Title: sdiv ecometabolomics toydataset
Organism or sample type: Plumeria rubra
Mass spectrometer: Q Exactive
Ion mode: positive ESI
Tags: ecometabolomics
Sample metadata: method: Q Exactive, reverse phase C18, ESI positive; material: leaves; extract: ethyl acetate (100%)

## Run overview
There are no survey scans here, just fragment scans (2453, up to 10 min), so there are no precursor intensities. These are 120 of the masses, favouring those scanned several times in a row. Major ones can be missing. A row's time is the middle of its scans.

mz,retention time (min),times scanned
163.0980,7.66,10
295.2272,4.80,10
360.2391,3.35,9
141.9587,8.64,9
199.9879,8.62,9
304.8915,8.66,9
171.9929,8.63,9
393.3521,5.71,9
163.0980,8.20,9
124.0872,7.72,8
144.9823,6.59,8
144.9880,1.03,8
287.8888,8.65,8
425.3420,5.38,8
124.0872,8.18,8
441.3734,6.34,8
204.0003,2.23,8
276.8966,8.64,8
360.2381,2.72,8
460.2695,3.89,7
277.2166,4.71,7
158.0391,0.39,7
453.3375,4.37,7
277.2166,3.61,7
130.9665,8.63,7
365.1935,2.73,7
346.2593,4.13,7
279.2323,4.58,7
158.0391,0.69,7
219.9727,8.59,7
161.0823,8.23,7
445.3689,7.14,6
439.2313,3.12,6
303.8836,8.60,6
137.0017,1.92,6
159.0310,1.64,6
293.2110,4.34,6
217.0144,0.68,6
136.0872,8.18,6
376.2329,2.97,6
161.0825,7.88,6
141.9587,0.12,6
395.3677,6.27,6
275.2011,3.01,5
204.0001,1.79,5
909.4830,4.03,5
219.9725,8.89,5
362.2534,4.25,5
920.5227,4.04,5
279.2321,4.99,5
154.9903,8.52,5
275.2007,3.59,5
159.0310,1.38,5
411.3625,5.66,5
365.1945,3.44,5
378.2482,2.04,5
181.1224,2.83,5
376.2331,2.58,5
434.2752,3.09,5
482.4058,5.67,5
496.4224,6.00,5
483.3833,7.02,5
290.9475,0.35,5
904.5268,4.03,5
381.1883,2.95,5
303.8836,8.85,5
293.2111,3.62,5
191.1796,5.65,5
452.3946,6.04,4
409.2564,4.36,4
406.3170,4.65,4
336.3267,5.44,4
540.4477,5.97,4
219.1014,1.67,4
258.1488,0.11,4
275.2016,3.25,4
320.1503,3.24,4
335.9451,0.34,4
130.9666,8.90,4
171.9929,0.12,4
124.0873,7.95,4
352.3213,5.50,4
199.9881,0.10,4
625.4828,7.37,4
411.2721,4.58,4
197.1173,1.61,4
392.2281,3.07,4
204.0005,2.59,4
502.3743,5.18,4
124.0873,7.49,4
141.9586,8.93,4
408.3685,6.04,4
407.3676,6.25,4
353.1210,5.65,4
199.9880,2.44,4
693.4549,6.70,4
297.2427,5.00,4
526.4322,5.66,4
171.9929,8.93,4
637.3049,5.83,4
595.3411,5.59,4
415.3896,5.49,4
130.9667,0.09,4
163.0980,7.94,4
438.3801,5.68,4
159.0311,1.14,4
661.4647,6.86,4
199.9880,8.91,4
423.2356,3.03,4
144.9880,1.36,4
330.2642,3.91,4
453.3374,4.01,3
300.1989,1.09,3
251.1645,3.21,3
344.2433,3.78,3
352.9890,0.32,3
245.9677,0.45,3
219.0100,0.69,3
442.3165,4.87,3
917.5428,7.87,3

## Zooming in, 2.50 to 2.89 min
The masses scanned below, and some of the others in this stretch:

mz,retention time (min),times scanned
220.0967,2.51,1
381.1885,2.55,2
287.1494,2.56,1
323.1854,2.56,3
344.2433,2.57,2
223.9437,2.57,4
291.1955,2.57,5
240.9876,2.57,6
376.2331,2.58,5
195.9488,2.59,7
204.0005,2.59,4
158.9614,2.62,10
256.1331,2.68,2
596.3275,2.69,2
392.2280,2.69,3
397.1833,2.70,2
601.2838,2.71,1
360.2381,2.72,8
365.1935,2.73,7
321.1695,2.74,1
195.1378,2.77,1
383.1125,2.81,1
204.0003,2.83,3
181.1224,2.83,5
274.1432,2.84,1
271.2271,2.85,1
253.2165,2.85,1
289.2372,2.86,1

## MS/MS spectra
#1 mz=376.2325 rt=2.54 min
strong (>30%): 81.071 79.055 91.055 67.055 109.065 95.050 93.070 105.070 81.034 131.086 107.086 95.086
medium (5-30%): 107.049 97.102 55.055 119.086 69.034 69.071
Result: Likely formula C18H30O7 ([M+NH4]+, ion C18H34NO7+). Confidence 0.95.
Peak assignments: 55.055: C4H7+; 67.055: C5H7+; 69.034: C4H5O+; 69.071: C5H9+; 79.055: C6H7+; 81.034: C5H5O+; 81.071: C6H9+; 91.055: C7H7+; 93.070: C7H9+; 95.050: C6H7O+; 95.086: C7H11+; 97.102: C7H13+; 105.070: C8H9+; 107.049: C7H7O+; 107.086: C8H11+; 109.065: C7H9O+; 119.086: C9H11+; 131.086: C10H11+

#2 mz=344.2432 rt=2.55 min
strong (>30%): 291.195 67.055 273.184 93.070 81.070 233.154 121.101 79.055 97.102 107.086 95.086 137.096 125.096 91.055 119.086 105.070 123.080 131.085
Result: Tentatively the lipid FA 18:3;O3 (C18H30O5, [M+NH4]+). Confidence 0.56.
Peak assignments: 67.055: C5H7+; 79.055: C6H7+; 81.070: C6H9+; 91.055: C7H7+; 93.070: C7H9+; 95.086: C7H11+; 97.102: C7H13+; 105.070: C8H9+; 107.086: C8H11+; 119.086: C9H11+; 121.101: C9H13+; 123.080: C8H11O+; 125.096: C8H13O+; 131.085: C10H11+; 137.096: C9H13O+; 233.154: C15H21O2+; 273.184: C18H25O2+; 291.195: C18H27O3+

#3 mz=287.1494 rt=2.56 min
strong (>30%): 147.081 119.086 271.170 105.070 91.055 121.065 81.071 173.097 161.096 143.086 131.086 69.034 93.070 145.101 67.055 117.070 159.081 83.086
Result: Tentative composition C14H23O6+. Confidence 0.55.
Peak assignments: 67.055: C5H7+; 69.034: C4H5O+; 81.071: C6H9+; 83.086: C6H11+; 91.055: C7H7+; 93.070: C7H9+; 105.070: C8H9+; 117.070: C9H9+; 119.086: C9H11+; 121.065: C8H9O+; 131.086: C10H11+; 143.086: C11H11+; 145.101: C11H13+; 147.081: C10H11O+; 159.081: C11H11O+; 161.096: C11H13O+; 173.097: C12H13O+

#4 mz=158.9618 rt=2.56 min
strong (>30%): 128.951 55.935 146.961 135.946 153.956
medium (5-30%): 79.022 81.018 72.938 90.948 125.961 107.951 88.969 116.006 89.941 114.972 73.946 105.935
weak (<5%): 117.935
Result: Likely salt cluster ion. Confidence 0.80.

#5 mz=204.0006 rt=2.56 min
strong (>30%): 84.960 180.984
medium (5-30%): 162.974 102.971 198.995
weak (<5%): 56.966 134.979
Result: Likely inorganic or metal-containing ion. Confidence 0.80.

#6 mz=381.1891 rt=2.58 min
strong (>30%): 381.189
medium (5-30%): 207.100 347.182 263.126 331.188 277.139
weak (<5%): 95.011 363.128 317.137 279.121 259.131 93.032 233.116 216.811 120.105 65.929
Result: Appears at about the same time as scan 1, and together they fit one molecule, C18H30O7, as [M+NH4]+ there and [M+Na]+ here. That would make the ion C18H30NaO7+.

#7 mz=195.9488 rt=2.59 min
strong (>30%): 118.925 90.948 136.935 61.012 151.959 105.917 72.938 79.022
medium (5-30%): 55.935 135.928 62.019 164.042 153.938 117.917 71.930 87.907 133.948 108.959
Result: Likely inorganic or metal-containing ion. Confidence 0.80.

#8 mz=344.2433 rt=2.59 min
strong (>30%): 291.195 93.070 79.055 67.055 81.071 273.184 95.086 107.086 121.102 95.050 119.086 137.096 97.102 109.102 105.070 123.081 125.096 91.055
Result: Tentatively the lipid FA 18:3;O3 (C18H30O5, [M+NH4]+). Confidence 0.57.
Peak assignments: 67.055: C5H7+; 79.055: C6H7+; 81.071: C6H9+; 91.055: C7H7+; 93.070: C7H9+; 95.050: C6H7O+; 95.086: C7H11+; 97.102: C7H13+; 105.070: C8H9+; 107.086: C8H11+; 109.102: C8H13+; 119.086: C9H11+; 121.102: C9H13+; 123.081: C8H11O+; 125.096: C8H13O+; 137.096: C9H13O+; 273.184: C18H25O2+; 291.195: C18H27O3+

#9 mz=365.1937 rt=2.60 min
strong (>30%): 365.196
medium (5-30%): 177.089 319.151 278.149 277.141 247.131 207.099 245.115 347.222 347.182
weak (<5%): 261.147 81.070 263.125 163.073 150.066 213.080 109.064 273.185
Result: Likely formula C18H30O6 ([M+Na]+, ion C18H30NaO6+). A better scan would help confirm this. Confidence 0.86.
Peak assignments: 81.070: C6H9+; 109.064: C7H9O+; 163.073: C8H12NaO2+; 177.089: C9H14NaO2+; 207.099: C10H16NaO3+; 245.115: C13H18NaO3+; 247.131: C13H20NaO3+; 261.147: C14H22NaO3+; 263.125: C13H20NaO4+; 273.185: C18H25O2+; 277.141: C14H22NaO4+; 319.151: C16H24NaO5+; 347.182: C18H28NaO5+; 365.196: C18H30NaO6+ precursor

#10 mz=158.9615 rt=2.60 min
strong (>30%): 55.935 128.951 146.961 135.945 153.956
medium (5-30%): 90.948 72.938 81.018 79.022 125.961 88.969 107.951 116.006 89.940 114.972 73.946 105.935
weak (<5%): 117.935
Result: Likely salt cluster ion. Confidence 0.80.

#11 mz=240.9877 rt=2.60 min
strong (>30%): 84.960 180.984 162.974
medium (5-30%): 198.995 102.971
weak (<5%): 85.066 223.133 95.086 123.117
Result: Likely inorganic or metal-containing ion. Confidence 0.80.

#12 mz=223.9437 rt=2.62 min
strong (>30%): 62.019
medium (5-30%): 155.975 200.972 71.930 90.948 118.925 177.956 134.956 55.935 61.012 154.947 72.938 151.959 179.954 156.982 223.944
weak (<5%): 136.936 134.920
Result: Likely inorganic or metal-containing ion. Confidence 0.80.

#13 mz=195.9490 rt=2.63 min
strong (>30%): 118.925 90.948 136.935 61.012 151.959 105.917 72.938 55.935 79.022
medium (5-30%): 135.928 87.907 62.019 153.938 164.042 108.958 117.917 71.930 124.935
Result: Likely inorganic or metal-containing ion. Confidence 0.80.

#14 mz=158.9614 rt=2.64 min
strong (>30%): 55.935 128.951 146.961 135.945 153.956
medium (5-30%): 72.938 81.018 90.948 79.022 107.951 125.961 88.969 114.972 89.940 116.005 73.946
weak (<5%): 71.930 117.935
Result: Likely salt cluster ion. Confidence 0.80.

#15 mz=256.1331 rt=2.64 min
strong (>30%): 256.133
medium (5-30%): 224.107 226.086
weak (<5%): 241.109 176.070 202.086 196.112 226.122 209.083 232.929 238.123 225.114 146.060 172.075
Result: The ion is C16H18NO2+. Confidence 1.00. Likely class: Quinolines and derivatives.
Peak assignments: 146.060: C9H8NO+; 172.075: C11H10NO+; 176.070: C10H10NO2+; 196.112: C14H14N+; 202.086: C12H12NO2+; 224.107: C15H14NO+; 226.086: C14H12NO2+; 226.122: C15H16NO+; 238.123: C16H16NO+; 241.109: C15H15NO2+•; 256.133: C16H18NO2+ precursor

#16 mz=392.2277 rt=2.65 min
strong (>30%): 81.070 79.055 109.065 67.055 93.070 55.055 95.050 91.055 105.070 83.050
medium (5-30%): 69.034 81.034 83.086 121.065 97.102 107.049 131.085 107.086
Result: Likely formula C18H30O8 ([M+NH4]+, ion C18H34NO8+). Confidence 0.95.
Peak assignments: 55.055: C4H7+; 67.055: C5H7+; 69.034: C4H5O+; 79.055: C6H7+; 81.034: C5H5O+; 81.070: C6H9+; 83.050: C5H7O+; 83.086: C6H11+; 91.055: C7H7+; 93.070: C7H9+; 95.050: C6H7O+; 97.102: C7H13+; 105.070: C8H9+; 107.049: C7H7O+; 107.086: C8H11+; 109.065: C7H9O+; 121.065: C8H9O+; 131.085: C10H11+

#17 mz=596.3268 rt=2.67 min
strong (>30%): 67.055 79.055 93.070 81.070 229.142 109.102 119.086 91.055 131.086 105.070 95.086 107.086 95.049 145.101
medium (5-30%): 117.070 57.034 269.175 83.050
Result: Tentative composition C27H50NO13+. Confidence 0.70.
Peak assignments: 57.034: C3H5O+; 67.055: C5H7+; 79.055: C6H7+; 81.070: C6H9+; 83.050: C5H7O+; 91.055: C7H7+; 93.070: C7H9+; 95.049: C6H7O+; 95.086: C7H11+; 105.070: C8H9+; 107.086: C8H11+; 109.102: C8H13+; 117.070: C9H9+; 119.086: C9H11+; 131.086: C10H11+; 145.101: C11H13+; 269.175: C15H25O4+

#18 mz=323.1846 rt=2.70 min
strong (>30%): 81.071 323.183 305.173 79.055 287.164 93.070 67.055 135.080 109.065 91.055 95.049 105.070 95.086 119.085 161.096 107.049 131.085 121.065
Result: Losses from the precursor: 2 H2O to 287.164. Low-mass fragments fit 131.085 C10H11+, 119.085 C9H11+, 105.070 C8H9+, 95.086 C7H11+, 93.070 C7H9+, 91.055 C7H7+, 81.071 C6H9+, 79.055 C6H7+, 67.055 C5H7+. Commonly read as 91.055 (benzyl or tropylium), though other structures fit. Formula candidates: C16H28NaO5+ 0.11.

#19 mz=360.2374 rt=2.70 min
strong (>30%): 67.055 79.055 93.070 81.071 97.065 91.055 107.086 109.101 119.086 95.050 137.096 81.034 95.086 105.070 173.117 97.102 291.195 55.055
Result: Elutes with scan 9, and the two masses fit one molecule, C18H30O6, as [M+Na]+ there and [M+NH4]+ here. So this ion is probably C18H34NO6+.
Peak assignments: 55.055: C4H7+; 67.055: C5H7+; 79.055: C6H7+; 81.034: C5H5O+; 81.071: C6H9+; 91.055: C7H7+; 93.070: C7H9+; 95.050: C6H7O+; 95.086: C7H11+; 97.065: C6H9O+; 97.102: C7H13+; 105.070: C8H9+; 107.086: C8H11+; 109.101: C8H13+; 119.086: C9H11+; 137.096: C9H13O+; 173.117: C9H17O3+

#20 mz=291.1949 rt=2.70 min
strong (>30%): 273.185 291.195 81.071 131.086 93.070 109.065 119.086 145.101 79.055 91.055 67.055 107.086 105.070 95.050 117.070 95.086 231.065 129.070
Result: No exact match. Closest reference: FA 18:3;O2 ([M+H-H2O]+ 293.2111), shifted by -2.0157 (-H2). Ion formula C18H27O3+. The scaffold is a hypothesis.
Peak assignments: 67.055: C5H7+; 79.055: C6H7+; 81.071: C6H9+; 91.055: C7H7+; 93.070: C7H9+; 95.050: C6H7O+; 95.086: C7H11+; 105.070: C8H9+; 107.086: C8H11+; 109.065: C7H9O+; 117.070: C9H9+; 119.086: C9H11+; 129.070: C10H9+; 131.086: C10H11+; 145.101: C11H13+; 273.185: C18H25O2+; 291.195: C18H27O3+ precursor

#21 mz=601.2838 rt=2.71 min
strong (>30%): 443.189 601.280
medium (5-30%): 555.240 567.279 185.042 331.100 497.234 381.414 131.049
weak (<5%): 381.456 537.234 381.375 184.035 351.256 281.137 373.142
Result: Formula candidates: C27H46NaO13+ 0.33.

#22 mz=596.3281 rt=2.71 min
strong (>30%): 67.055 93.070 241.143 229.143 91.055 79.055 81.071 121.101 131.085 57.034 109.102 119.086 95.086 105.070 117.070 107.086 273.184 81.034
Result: Tentative composition C27H50NO13+. Confidence 0.70.
Peak assignments: 57.034: C3H5O+; 67.055: C5H7+; 79.055: C6H7+; 81.034: C5H5O+; 81.071: C6H9+; 91.055: C7H7+; 93.070: C7H9+; 95.086: C7H11+; 105.070: C8H9+; 107.086: C8H11+; 109.102: C8H13+; 117.070: C9H9+; 119.086: C9H11+; 121.101: C9H13+; 131.085: C10H11+; 229.143: C12H21O4+; 241.143: C13H21O4+; 273.184: C18H25O2+

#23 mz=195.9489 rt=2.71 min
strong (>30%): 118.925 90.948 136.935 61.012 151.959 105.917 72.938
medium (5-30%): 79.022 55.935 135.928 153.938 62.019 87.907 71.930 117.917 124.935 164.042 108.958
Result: Likely inorganic or metal-containing ion. Confidence 0.80.

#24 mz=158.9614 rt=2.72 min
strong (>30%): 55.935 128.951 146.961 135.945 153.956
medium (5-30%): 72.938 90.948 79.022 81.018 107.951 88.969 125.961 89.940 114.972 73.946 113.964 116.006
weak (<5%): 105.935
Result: Likely salt cluster ion. Confidence 0.80.

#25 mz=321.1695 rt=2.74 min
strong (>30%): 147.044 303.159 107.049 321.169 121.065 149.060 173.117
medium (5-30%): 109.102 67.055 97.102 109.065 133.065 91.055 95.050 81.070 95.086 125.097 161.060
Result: The ion is C18H25O5+. Confidence 1.00.
Peak assignments: 67.055: C5H7+; 81.070: C6H9+; 91.055: C7H7+; 95.050: C6H7O+; 95.086: C7H11+; 97.102: C7H13+; 107.049: C7H7O+; 109.065: C7H9O+; 109.102: C8H13+; 121.065: C8H9O+; 125.097: C8H13O+; 133.065: C9H9O+; 147.044: C9H7O2+; 149.060: C9H9O2+; 161.060: C10H9O2+; 173.117: C9H17O3+; 303.159: C18H23O4+; 321.169: C18H25O5+ precursor

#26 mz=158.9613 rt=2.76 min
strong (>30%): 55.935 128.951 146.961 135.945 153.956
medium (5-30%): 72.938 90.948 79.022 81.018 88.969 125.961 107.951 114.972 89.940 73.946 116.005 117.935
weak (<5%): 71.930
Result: Likely salt cluster ion. Confidence 0.80.

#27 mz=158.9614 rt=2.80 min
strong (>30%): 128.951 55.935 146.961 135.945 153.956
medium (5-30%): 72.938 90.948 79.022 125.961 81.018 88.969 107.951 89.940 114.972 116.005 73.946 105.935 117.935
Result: Likely salt cluster ion. Confidence 0.80.

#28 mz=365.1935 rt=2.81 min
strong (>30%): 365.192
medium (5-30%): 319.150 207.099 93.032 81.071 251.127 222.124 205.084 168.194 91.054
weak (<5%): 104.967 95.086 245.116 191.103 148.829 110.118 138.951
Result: Tentative composition C18H30NaO6+. Confidence 0.65.
Peak assignments: 81.071: C6H9+; 91.054: C7H7+; 93.032: C4H6NaO+; 95.086: C7H11+; 205.084: C10H14NaO3+; 207.099: C10H16NaO3+; 245.116: C13H18NaO3+; 365.192: C18H30NaO6+ precursor

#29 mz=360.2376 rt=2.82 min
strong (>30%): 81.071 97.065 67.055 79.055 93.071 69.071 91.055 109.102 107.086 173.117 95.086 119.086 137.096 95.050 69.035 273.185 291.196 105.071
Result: This mass peaks at the same time as that of scan 9, and together they fit one molecule, C18H30O6, as [M+Na]+ there and [M+NH4]+ here. The ion is then C18H34NO6+.
Peak assignments: 67.055: C5H7+; 69.035: C4H5O+; 69.071: C5H9+; 79.055: C6H7+; 81.071: C6H9+; 91.055: C7H7+; 93.071: C7H9+; 95.050: C6H7O+; 95.086: C7H11+; 97.065: C6H9O+; 105.071: C8H9+; 107.086: C8H11+; 109.102: C8H13+; 119.086: C9H11+; 137.096: C9H13O+; 173.117: C9H17O3+

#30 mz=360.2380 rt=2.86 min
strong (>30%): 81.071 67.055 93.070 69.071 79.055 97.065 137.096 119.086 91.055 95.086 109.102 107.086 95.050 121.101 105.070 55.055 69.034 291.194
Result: This mass peaks at the same time as that of scan 9, and the two masses fit one molecule, C18H30O6, as [M+Na]+ there and [M+NH4]+ here. The ion is then C18H34NO6+.
Peak assignments: 55.055: C4H7+; 67.055: C5H7+; 69.034: C4H5O+; 69.071: C5H9+; 79.055: C6H7+; 81.071: C6H9+; 91.055: C7H7+; 93.070: C7H9+; 95.050: C6H7O+; 95.086: C7H11+; 97.065: C6H9O+; 105.070: C8H9+; 107.086: C8H11+; 109.102: C8H13+; 119.086: C9H11+; 121.101: C9H13+; 137.096: C9H13O+

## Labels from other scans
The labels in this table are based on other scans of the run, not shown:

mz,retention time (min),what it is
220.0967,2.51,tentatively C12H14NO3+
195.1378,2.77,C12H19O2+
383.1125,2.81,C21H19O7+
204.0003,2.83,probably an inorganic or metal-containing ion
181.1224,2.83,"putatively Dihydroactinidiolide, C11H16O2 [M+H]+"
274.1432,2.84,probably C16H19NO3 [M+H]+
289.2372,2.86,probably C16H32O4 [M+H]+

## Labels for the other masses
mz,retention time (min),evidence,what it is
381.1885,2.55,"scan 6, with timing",probably [M+Na]+ of the molecule that gives 376.2331 (C18H30O7)
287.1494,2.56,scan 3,tentatively C14H23O6+
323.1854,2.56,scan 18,no label
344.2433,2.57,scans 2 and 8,"tentatively FA 18:3;O3, C18H30O5 [M+NH4]+"
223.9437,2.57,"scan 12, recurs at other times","probably an inorganic or metal-containing ion (perhaps background, or a peak's tail)"
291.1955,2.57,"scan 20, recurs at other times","C18H27O3+ (perhaps background, or a peak's tail)"
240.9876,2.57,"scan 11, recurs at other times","probably an inorganic or metal-containing ion (perhaps background, or a peak's tail)"
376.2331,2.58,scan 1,probably C18H30O7 [M+NH4]+
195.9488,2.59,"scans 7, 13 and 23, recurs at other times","probably an inorganic or metal-containing ion (perhaps background, or a peak's tail)"
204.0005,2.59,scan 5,probably an inorganic or metal-containing ion
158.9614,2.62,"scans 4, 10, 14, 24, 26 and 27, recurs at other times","probably a salt cluster ion (perhaps background, or a peak's tail)"
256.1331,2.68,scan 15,C16H18NO2+
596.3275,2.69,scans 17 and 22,tentatively C27H50NO13+
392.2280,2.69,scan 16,probably C18H30O8 [M+NH4]+
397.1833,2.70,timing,probably [M+Na]+ of the molecule that gives 392.2280 (C18H30O8)
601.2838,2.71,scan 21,no label
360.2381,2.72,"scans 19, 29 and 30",probably C18H30O6 [M+NH4]+
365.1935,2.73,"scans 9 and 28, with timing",probably [M+Na]+ of the molecule that gives 360.2381 (C18H30O6)
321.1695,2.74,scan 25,C18H25O5+
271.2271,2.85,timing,probably [M+H-H2O]+ of the molecule that gives 289.2372 (C16H32O4)
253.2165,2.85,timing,probably [M+H-2H2O]+ of the molecule that gives 289.2372 (C16H32O4)

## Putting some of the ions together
- At 2.58 min, 2 masses probably come from one molecule, C18H30O7: 376.2331 [M+NH4]+ and 381.1885 [M+Na]+.
- At 2.69 min, 2 masses probably come from one molecule, C18H30O8: 392.2280 [M+NH4]+ and 397.1833 [M+Na]+.
- At 2.72 min, 2 masses probably come from one molecule, C18H30O6: 360.2381 [M+NH4]+ and 365.1935 [M+Na]+.
- At 2.86 min, 3 masses probably come from one molecule, C16H32O4: 289.2372 [M+H]+, 271.2271 [M+H-H2O]+ and 253.2165 [M+H-2H2O]+.